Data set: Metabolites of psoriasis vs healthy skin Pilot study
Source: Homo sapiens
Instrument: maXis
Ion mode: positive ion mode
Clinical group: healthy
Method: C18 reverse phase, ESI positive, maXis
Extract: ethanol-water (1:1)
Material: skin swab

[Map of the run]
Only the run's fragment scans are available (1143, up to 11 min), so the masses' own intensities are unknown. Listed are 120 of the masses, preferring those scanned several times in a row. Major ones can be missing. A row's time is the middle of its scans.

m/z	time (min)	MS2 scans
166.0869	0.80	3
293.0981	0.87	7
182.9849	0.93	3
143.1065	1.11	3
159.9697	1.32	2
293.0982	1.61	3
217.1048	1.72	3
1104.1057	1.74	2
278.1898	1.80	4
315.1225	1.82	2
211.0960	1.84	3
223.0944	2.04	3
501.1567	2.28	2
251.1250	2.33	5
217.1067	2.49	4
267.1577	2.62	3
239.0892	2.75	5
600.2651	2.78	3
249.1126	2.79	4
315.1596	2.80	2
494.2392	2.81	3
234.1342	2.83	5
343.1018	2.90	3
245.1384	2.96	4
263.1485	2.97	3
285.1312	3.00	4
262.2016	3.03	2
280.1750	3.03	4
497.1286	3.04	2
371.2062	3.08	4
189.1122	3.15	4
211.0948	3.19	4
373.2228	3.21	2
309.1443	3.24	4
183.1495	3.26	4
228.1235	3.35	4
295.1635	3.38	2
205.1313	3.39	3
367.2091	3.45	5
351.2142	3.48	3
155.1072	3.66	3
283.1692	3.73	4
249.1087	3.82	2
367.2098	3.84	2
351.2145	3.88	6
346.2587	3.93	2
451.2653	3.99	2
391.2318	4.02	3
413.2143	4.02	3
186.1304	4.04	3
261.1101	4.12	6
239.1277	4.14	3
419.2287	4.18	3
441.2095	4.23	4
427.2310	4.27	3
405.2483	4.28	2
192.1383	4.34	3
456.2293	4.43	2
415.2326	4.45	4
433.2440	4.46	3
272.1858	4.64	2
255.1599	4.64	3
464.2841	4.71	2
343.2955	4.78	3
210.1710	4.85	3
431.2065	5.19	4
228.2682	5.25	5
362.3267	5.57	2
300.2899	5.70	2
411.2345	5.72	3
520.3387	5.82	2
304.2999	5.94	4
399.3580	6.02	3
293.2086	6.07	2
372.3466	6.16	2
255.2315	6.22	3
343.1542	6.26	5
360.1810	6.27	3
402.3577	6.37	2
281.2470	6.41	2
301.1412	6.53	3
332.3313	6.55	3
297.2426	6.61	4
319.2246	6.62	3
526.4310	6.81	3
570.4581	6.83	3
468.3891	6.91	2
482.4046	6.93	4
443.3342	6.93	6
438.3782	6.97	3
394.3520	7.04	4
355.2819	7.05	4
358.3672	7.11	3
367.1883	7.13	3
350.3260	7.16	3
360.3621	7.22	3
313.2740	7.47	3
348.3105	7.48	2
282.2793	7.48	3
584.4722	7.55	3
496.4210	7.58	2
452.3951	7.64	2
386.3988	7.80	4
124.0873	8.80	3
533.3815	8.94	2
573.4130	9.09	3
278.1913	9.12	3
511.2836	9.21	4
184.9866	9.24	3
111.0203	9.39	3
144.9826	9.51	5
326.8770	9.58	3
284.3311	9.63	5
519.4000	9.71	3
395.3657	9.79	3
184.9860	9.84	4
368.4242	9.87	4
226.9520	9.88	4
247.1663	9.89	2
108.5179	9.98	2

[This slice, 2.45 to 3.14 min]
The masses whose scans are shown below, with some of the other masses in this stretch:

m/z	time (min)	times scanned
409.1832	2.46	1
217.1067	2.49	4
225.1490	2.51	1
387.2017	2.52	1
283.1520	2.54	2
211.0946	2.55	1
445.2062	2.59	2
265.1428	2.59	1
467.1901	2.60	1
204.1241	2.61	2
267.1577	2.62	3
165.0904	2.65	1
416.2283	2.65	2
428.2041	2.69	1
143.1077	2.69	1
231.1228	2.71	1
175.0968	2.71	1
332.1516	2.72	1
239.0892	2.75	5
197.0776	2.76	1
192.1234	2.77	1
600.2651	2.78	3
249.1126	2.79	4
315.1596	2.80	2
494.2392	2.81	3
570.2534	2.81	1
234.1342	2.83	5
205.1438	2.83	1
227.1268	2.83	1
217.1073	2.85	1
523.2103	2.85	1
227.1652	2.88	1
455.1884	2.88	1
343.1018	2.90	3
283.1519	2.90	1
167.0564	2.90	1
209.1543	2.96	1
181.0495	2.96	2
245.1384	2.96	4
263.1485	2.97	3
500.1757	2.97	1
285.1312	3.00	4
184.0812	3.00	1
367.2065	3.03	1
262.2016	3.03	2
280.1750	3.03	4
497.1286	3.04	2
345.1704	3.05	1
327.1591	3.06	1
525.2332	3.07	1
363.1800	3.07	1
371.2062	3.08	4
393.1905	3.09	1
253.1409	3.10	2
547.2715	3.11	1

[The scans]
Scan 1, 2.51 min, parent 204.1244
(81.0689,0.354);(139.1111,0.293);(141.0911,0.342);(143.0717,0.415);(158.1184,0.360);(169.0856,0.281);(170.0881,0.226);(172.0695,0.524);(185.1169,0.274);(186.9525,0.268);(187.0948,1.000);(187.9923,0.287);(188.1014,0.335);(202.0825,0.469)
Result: Neutral losses: CH2O2 to 158.1184. By mass alone: 141.0911 C8H13O2+. No confident formula. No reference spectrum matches.

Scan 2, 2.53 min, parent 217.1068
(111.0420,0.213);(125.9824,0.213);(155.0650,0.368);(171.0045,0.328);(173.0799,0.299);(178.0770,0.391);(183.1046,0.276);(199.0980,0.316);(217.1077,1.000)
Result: Ion formula C10H17O5+; adduct and structure open. A better scan would help confirm this.

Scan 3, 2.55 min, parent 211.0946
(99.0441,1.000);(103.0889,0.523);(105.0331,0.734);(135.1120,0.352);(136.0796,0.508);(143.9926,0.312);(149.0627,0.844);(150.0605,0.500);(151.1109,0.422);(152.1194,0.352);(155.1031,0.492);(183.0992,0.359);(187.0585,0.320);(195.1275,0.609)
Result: Best ion formula, uncertain: C9H16NaO4+. The call may need more than this one scan. Some main peaks are unassigned, so the spectrum may be mixed.

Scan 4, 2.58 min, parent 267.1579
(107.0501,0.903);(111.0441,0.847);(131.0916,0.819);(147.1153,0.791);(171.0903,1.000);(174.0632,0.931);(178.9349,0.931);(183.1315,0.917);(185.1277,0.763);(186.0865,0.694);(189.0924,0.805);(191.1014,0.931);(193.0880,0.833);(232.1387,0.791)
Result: By mass alone: 111.0441 C6H7O2+. No confident formula. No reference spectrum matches.

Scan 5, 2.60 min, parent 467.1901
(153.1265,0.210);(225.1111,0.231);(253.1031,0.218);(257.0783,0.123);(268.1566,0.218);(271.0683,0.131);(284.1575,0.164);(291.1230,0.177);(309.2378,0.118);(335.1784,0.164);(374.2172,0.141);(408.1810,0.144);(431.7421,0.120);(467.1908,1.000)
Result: Best ion formula, uncertain: C21H32NaO10+. Another ion of the same compound would help confirm this.

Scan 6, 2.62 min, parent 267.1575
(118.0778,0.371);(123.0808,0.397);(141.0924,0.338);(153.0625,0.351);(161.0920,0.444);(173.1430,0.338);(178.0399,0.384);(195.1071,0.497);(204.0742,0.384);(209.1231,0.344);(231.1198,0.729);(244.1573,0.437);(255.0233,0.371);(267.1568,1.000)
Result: By mass alone: 123.0808 C8H11O+. No confident formula. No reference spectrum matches.

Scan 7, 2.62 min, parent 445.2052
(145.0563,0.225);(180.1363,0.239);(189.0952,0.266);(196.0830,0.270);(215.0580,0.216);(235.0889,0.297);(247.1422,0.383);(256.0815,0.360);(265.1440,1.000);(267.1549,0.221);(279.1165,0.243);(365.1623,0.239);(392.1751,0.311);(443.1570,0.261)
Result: Best ion formula, uncertain: C21H33O10+. A better scan would help confirm this. Some main peaks are unassigned, so the spectrum may be mixed.

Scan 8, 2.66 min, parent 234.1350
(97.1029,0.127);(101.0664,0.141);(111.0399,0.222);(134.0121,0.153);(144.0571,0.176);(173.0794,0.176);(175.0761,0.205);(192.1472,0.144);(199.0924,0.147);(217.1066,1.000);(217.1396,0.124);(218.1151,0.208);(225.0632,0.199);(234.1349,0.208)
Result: Best ion formula, uncertain: C10H20NO5+. A better scan would help confirm this.

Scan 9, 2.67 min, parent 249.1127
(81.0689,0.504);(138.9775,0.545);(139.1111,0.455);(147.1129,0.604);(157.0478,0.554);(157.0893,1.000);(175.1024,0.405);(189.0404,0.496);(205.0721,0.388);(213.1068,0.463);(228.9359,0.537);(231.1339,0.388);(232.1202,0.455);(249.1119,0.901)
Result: Best ion formula, uncertain: C14H17O4+. A better scan would help confirm this. Some main peaks are unassigned, so the spectrum may be mixed.

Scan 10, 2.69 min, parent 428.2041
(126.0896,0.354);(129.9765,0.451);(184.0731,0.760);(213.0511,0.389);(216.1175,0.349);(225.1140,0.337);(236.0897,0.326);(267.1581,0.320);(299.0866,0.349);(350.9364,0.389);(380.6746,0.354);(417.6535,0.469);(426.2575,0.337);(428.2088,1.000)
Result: No confident formula. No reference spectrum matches.

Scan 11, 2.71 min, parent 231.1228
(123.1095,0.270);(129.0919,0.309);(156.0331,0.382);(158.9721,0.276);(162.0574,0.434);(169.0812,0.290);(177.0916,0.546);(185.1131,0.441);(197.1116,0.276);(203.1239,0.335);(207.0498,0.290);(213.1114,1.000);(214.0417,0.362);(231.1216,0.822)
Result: Best ion formula, uncertain: C11H19O5+. Some main peaks are unassigned, so the spectrum may be mixed.

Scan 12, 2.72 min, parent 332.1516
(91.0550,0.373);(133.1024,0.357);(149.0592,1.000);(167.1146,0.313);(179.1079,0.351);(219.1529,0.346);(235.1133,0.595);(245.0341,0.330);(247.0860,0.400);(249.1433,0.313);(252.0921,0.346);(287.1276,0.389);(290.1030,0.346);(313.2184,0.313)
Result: No confident formula. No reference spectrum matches.

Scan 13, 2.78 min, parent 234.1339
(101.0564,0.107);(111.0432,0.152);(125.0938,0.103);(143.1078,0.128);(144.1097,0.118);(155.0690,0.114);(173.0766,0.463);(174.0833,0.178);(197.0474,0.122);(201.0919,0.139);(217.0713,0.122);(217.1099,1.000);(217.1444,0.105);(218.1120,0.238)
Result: Ion formula C10H20NO5+; adduct and structure open. A better scan would help confirm this.

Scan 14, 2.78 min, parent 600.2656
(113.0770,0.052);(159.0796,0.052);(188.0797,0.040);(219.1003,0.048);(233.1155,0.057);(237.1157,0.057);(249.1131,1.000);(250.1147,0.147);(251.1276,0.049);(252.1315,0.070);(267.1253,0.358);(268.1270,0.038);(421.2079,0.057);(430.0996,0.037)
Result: Ion formula C28H42NO13+; adduct and structure open. A better scan would help confirm this.
Peak formulas, by exact mass:
- m/z 421.2079 C19H33O10+
- m/z 267.1253 C17H17NO2+•
- m/z 251.1276 C14H19O4+
- m/z 249.1131 C14H17O4+
- m/z 159.0796 C11H11O+

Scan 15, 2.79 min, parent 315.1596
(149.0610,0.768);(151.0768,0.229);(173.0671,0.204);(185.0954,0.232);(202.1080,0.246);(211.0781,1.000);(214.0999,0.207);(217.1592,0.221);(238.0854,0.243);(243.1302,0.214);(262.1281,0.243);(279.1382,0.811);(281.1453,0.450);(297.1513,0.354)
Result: Ion formula C19H23O4+; adduct and structure open. Some main peaks are unassigned, so the spectrum may be mixed.

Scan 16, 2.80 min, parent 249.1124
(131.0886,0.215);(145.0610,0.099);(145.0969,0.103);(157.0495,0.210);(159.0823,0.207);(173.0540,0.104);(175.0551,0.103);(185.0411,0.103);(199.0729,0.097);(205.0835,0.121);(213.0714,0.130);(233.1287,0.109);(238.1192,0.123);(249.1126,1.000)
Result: Best ion formula, uncertain: C14H17O4+.

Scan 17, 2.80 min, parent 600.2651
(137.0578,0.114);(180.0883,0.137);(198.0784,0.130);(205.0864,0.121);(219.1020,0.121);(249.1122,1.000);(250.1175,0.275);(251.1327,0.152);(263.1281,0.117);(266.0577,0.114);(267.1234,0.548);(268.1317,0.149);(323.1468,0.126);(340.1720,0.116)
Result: [M+NH4]+ of C28H38O13; probably Lyoniresinol 9'-glucoside, COc1cc(C2c3c(cc(OC)c(O)c3OC)CC(CO)C2COC2OC(CO)C(O)C(O)C2O)cc(OC)c1O or a near isomer. Likely class: Lignan glycosides.
Peak formulas, by exact mass:
- m/z 267.1234 C14H19O5+
- m/z 266.0577 C16H10O4+•
- m/z 263.1281 C15H19O4+
- m/z 249.1122 C14H17O4+
- m/z 219.1020 C13H15O3+
- m/z 205.0864 C12H13O3+
Ranked candidates for C28H38O13 [M+NH4]+:
- Lyoniresinol 9'-glucoside, COc1cc(C2c3c(cc(OC)c(O)c3OC)CC(CO)C2COC2OC(CO)C(O)C(O)C2O)cc(OC)c1O: 0.47
- Lyoniresinol 9-glucoside, COc1cc(C2c3c(cc(OC)c(O)c3OC)CC(COC3OC(CO)C(O)C(O)C3O)C2CO)cc(OC)c1O: 0.16
- COc1cc(C2c3c(cc(OC)c(OC)c3O)CC(COC3OC(CO)C(O)C(O)C3O)C2CO)cc(O)c1OC: 0.07
- COc1cc(C2c3c(cc(OC)c(OC)c3O)CC(CO)C2COC2OC(CO)C(O)C(O)C2O)cc(OC)c1O: 0.05
- not listed: 0.25

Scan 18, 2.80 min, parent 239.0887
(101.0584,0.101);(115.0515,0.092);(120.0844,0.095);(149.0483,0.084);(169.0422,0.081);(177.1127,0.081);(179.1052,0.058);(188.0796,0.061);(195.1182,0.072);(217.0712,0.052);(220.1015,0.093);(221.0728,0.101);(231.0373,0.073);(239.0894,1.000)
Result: Best ion formula, uncertain: C10H16NaO5+. Another ion of the same compound would help confirm this.

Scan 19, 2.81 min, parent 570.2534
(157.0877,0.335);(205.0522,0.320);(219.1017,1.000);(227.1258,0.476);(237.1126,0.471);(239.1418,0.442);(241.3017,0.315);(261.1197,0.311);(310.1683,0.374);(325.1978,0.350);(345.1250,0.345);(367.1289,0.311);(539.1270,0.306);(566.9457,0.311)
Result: No confident formula. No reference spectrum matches.

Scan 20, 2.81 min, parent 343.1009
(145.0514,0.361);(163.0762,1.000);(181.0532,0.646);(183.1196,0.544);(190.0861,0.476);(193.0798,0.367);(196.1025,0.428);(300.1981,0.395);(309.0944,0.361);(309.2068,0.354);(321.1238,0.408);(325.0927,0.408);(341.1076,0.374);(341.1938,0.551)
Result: Best ion formula, uncertain: C15H19O9+. A better scan would help confirm this. Some main peaks are unassigned, so the spectrum may be mixed.

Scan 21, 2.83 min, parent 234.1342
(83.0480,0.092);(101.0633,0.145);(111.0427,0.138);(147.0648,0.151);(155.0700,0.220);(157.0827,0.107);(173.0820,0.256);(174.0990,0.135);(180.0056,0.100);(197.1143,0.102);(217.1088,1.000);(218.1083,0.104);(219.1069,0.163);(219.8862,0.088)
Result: Ion formula C10H20NO5+; adduct and structure open. A better scan would help confirm this.

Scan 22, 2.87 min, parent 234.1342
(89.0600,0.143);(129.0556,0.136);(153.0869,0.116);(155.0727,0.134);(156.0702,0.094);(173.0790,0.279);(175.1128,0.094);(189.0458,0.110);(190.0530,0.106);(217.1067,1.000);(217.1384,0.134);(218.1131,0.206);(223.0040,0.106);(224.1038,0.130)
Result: Ion formula C10H20NO5+; adduct and structure open.

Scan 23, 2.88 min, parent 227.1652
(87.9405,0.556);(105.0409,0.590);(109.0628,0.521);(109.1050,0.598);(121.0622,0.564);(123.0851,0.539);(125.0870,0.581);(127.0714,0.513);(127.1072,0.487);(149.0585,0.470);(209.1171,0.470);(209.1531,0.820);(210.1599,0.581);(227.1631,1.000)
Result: Ion formula C13H23O3+; adduct and structure open. A better scan would help confirm this. Some main peaks are unassigned, so the spectrum may be mixed.

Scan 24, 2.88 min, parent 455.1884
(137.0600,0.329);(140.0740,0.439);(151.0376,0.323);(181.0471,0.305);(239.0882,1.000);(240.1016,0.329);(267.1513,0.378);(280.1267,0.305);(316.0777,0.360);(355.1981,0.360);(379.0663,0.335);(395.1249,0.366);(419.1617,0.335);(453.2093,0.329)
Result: Best ion formula, uncertain: C20H32NaO10+. A better scan would help confirm this.

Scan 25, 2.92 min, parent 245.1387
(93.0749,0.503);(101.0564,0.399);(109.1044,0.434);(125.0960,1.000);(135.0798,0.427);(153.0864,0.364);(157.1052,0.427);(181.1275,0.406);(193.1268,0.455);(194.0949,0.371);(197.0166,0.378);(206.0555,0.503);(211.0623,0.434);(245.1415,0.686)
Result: By mass alone: 125.0960 C8H13O+. No confident formula. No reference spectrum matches.

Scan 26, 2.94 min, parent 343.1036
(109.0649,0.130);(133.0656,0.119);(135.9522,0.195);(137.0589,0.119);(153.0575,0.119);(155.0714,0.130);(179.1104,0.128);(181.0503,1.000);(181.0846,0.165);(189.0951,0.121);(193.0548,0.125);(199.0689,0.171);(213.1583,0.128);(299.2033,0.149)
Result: Best ion formula, uncertain: C15H19O9+. A better scan would help confirm this. Some main peaks are unassigned, so the spectrum may be mixed.

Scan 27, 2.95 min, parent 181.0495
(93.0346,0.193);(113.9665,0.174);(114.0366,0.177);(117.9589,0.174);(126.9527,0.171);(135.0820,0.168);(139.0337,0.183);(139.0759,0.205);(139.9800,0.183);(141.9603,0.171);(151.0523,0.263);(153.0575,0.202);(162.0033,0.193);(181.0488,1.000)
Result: Ion formula C9H9O4+; adduct and structure open. A better scan would help confirm this. Some main peaks are unassigned, so the spectrum may be mixed.

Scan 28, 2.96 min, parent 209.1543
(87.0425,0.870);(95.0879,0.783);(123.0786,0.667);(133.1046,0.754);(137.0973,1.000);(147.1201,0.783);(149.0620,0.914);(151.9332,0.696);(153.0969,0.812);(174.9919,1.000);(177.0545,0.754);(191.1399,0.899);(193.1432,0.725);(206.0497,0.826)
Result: Best ion formula, uncertain: C13H21O2+. A better scan would help confirm this. Some main peaks are unassigned, so the spectrum may be mixed.

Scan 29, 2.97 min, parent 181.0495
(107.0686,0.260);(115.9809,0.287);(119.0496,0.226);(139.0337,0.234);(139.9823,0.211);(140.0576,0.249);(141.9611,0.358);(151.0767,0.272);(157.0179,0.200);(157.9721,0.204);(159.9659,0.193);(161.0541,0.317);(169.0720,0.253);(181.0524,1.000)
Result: No confident formula. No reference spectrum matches.

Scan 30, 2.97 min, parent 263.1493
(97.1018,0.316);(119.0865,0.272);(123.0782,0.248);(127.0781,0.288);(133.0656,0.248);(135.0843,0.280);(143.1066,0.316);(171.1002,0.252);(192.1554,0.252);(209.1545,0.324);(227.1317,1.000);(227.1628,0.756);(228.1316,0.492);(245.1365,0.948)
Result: Best ion formula, uncertain: C12H23O6+. Some main peaks are unassigned, so the spectrum may be mixed.

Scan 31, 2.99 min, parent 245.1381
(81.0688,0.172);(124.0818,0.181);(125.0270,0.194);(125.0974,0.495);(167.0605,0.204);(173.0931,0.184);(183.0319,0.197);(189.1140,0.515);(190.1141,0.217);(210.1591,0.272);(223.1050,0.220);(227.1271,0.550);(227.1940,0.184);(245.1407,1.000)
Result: Neutral losses: H2O to 227.1271. No confident formula. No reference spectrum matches.

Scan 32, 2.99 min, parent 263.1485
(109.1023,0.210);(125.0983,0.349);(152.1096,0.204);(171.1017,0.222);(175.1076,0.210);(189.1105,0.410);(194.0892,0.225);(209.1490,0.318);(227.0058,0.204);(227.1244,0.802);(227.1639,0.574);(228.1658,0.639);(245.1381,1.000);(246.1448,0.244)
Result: Ion formula C12H23O6+; adduct and structure open. A better scan would help confirm this. Some main peaks are unassigned, so the spectrum may be mixed.

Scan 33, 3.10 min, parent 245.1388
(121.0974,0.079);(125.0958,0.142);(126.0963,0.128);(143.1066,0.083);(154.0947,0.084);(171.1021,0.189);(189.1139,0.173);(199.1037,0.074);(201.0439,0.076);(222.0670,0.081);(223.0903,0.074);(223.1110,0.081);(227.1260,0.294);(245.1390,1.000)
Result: By mass alone: 171.1021 C9H15O3+, 143.1066 C8H15O2+, 125.0958 C8H13O+, 121.0974 C4H13N2O2+. No confident formula. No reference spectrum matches.

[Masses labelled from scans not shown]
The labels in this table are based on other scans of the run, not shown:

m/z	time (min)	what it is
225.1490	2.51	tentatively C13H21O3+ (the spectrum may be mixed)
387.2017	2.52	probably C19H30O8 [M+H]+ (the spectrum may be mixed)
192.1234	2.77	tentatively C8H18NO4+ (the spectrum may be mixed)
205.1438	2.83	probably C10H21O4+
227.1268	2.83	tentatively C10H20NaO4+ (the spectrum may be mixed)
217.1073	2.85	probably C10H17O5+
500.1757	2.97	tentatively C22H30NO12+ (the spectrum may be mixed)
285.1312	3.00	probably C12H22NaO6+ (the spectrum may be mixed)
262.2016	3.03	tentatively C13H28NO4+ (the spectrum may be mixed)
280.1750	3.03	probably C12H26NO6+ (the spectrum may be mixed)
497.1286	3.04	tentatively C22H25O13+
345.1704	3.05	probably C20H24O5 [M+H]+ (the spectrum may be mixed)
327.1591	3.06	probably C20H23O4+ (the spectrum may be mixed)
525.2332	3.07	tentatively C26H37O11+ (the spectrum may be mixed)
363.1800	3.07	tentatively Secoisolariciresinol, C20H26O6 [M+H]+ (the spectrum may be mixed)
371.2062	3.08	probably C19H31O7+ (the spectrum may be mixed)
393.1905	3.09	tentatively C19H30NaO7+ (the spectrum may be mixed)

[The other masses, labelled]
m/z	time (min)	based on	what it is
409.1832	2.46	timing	probably [M+Na]+ of the molecule that gives 387.2017 (C19H30O8)
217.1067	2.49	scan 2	probably C10H17O5+
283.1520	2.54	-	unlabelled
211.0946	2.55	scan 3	tentatively C9H16NaO4+ (the spectrum may be mixed)
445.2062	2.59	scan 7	tentatively C21H33O10+ (the spectrum may be mixed)
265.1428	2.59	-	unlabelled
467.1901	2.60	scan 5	tentatively C21H32NaO10+
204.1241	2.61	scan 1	unlabelled
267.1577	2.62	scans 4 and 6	unlabelled
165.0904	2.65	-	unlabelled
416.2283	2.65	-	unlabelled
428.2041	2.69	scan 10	unlabelled
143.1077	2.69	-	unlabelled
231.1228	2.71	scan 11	tentatively C11H19O5+ (the spectrum may be mixed)
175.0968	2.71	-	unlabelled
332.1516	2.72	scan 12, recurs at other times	unlabelled (perhaps background, or a peak's tail)
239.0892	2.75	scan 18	tentatively C10H16NaO5+
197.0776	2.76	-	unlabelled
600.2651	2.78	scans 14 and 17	likely Lyoniresinol 9'-glucoside or an isomer, C28H38O13 [M+NH4]+
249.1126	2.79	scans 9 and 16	tentatively C14H17O4+ (the spectrum may be mixed)
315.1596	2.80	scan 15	probably C19H23O4+ (the spectrum may be mixed)
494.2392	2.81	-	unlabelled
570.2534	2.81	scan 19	unlabelled
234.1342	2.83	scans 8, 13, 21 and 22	tentatively C10H20NO5+
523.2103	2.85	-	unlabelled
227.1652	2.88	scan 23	probably C13H23O3+ (the spectrum may be mixed)
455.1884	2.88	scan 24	tentatively C20H32NaO10+
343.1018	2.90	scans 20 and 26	tentatively C15H19O9+ (the spectrum may be mixed)
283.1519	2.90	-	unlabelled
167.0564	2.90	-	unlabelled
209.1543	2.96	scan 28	tentatively C13H21O2+ (the spectrum may be mixed)
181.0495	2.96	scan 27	probably C9H9O4+ (the spectrum may be mixed)
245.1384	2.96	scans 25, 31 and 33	unlabelled
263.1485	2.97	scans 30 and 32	tentatively C12H23O6+ (the spectrum may be mixed)
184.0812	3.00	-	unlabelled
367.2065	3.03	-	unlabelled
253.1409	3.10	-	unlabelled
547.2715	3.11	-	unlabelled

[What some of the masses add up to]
- At 2.52 min, 2 masses probably come from one molecule, C19H30O8: 387.2017 [M+H]+ and 409.1832 [M+Na]+.